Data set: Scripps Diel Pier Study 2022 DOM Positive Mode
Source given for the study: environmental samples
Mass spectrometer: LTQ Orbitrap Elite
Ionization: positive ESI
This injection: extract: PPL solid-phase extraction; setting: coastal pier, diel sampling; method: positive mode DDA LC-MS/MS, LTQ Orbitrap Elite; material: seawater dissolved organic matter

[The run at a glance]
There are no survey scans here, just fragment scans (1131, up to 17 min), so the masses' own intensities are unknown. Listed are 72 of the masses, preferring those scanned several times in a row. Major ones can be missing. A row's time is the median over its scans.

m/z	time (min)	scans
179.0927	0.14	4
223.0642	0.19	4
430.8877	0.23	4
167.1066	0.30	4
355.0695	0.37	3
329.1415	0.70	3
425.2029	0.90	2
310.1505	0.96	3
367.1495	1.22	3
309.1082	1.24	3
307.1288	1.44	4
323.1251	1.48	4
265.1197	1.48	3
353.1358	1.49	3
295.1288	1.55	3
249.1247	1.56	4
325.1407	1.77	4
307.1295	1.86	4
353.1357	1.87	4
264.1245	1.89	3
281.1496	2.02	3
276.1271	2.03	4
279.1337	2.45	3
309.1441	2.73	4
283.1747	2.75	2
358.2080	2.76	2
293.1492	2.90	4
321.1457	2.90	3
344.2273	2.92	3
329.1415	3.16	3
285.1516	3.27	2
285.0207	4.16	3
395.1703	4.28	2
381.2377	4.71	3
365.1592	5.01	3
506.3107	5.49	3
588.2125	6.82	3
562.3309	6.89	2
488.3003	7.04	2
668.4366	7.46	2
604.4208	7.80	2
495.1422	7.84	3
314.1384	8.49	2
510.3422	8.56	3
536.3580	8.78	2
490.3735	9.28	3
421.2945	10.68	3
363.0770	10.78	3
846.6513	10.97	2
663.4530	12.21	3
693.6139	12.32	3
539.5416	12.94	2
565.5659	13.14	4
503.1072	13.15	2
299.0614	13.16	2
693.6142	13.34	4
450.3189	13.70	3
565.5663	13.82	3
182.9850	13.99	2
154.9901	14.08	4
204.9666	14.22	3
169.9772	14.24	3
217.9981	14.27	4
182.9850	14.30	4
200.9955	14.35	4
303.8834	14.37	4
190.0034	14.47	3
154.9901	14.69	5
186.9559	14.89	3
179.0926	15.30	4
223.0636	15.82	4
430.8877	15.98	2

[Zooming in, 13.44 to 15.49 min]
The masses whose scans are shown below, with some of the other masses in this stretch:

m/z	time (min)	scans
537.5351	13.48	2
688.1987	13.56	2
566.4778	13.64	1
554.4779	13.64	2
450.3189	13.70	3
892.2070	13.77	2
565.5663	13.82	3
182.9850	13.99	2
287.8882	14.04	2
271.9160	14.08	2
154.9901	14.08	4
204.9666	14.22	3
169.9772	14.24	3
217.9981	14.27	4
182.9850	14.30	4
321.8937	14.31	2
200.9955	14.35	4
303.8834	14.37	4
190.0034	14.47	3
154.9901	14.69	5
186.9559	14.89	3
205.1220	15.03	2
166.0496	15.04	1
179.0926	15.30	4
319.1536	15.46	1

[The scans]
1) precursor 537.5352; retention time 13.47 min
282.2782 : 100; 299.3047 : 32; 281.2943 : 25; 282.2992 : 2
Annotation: Likely N-[2-(hexadecanoylamino)ethyl]hexadecanamide, CCCCCCCCCCCCCCCC(=O)NCCNC(=O)CCCCCCCCCCCCCCC or a close isomer (C34H68N2O2, [M+H]+). (p = 0.73) Class: Fatty Acyls.

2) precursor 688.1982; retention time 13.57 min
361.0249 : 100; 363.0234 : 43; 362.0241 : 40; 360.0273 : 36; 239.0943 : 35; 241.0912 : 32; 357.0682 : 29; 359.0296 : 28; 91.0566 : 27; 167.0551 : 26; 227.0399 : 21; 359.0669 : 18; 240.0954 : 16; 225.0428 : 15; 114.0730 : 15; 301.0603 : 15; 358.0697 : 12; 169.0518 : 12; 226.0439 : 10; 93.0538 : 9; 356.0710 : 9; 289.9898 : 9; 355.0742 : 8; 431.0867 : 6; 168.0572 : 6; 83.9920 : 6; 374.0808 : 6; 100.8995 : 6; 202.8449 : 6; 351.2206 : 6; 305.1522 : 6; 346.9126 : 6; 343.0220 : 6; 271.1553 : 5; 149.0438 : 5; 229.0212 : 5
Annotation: By mass alone: 149.0438 C5H9O5+, 93.0538 C3H9O3+.

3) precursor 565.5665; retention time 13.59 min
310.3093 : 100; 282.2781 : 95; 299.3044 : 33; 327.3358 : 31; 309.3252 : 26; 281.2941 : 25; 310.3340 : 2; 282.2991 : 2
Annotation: Likely N-[2-(hexadecanoylamino)ethyl]octadecanamide, CCCCCCCCCCCCCCCCCC(=O)NCCNC(=O)CCCCCCCCCCCCCCC or a close isomer (C36H72N2O2, [M+H]+). (p = 0.73) Class: Fatty Acyls.

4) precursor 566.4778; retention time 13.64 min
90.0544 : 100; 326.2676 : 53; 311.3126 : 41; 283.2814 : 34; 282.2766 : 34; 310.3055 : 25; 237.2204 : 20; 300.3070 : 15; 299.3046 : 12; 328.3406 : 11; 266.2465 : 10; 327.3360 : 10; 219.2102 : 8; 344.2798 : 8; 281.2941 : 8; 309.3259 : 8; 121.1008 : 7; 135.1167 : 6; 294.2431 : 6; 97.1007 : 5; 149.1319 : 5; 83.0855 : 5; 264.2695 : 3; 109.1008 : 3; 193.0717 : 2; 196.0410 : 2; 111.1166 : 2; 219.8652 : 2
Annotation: Ion C34H64NO5+, likely [M+H]+ of C34H63NO5; structure open. (p = 0.94). Class: Carboxylic acids and derivatives.
Chance of each structure for C34H63NO5 [M+H]+:
- 0.21 COC(=O)CNC(=O)CC(CCCCCCCCCCC(C)C)OC(=O)CCC=CCCCCCCCC(C)C (in silico)
- 0.79 none of these

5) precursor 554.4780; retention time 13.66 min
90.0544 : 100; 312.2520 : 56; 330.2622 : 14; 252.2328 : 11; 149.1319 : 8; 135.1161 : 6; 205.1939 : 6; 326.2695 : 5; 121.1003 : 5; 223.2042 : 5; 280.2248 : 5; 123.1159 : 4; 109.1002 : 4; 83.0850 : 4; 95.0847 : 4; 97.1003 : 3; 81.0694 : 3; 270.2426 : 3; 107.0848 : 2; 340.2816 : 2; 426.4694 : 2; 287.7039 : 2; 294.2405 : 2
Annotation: Ion C33H64NO5+, likely [M+H]+ of C33H63NO5; structure open. (p = 0.99). Class: Carboxylic acids and derivatives.
Chance of each structure for C33H63NO5 [M+H]+:
- 0.21 COC(=O)CNC(=O)CC(CCCCCCCCCC(C)C)OC(=O)CCCCCCCCCCCC(C)C (in silico)
- 0.79 none of these

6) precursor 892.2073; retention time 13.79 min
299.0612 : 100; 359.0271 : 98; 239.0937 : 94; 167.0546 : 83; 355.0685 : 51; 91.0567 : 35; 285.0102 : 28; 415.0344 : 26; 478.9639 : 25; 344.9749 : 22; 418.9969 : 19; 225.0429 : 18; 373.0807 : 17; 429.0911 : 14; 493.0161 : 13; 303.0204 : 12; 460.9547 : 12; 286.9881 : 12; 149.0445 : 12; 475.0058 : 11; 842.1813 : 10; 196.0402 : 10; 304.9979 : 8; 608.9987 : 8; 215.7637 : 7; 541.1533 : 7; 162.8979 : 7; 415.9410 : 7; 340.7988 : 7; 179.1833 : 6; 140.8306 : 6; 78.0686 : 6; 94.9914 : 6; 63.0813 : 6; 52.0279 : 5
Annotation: Likely siloxane background ion. (p = 0.95)

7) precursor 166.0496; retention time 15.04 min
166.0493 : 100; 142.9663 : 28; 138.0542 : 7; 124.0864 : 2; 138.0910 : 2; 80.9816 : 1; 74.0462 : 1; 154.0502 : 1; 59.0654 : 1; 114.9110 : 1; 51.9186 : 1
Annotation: Mass differences fit CO to 138.0542. By mass alone: 138.0542 C7H8NO2+.

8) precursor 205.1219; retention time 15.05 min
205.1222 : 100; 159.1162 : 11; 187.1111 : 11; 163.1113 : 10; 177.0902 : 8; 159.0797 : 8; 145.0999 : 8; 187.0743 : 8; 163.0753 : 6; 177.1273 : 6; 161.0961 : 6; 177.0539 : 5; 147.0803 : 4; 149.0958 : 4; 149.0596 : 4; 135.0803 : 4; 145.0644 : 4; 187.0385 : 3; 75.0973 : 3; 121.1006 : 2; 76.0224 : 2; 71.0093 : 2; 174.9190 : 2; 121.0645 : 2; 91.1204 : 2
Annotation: Ion formula C13H17O2+; adduct and structure open. (p = 1.00)

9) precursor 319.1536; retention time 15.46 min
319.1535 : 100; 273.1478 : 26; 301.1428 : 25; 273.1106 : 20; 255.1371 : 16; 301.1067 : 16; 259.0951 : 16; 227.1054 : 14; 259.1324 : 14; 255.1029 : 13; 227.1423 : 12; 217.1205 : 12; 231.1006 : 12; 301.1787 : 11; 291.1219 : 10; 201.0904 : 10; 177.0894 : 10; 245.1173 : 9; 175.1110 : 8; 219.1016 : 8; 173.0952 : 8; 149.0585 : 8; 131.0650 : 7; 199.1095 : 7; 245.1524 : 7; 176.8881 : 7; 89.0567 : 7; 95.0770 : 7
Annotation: Ion C18H23O5+, likely [M+H]+ of C18H22O5; structure open. (p = 0.76)

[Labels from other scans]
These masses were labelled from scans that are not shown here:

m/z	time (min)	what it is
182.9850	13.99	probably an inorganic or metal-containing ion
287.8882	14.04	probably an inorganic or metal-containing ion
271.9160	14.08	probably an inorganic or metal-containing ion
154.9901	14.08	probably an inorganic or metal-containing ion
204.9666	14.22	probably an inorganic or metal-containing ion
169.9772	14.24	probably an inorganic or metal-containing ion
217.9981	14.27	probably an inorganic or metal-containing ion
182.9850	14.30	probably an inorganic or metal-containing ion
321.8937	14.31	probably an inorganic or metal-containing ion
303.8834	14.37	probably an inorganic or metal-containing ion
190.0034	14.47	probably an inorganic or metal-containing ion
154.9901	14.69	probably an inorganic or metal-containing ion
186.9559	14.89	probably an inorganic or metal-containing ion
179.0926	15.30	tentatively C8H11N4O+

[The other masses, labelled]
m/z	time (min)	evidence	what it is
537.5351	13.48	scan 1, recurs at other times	likely N-[2-(hexadecanoylamino)ethyl]hexadecanamide or an isomer, C34H68N2O2 [M+H]+, usually a lab contaminant (perhaps background, or a peak's tail)
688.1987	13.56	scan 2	unlabelled
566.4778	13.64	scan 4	probably C34H63NO5 [M+H]+
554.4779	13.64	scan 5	probably C33H63NO5 [M+H]+
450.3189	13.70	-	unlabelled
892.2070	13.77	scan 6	probably a siloxane background ion
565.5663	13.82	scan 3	likely N-[2-(hexadecanoylamino)ethyl]octadecanamide or an isomer, C36H72N2O2 [M+H]+, usually a lab contaminant
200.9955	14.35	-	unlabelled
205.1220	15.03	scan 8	C13H17O2+
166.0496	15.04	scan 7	unlabelled
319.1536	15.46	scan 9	probably C18H22O5 [M+H]+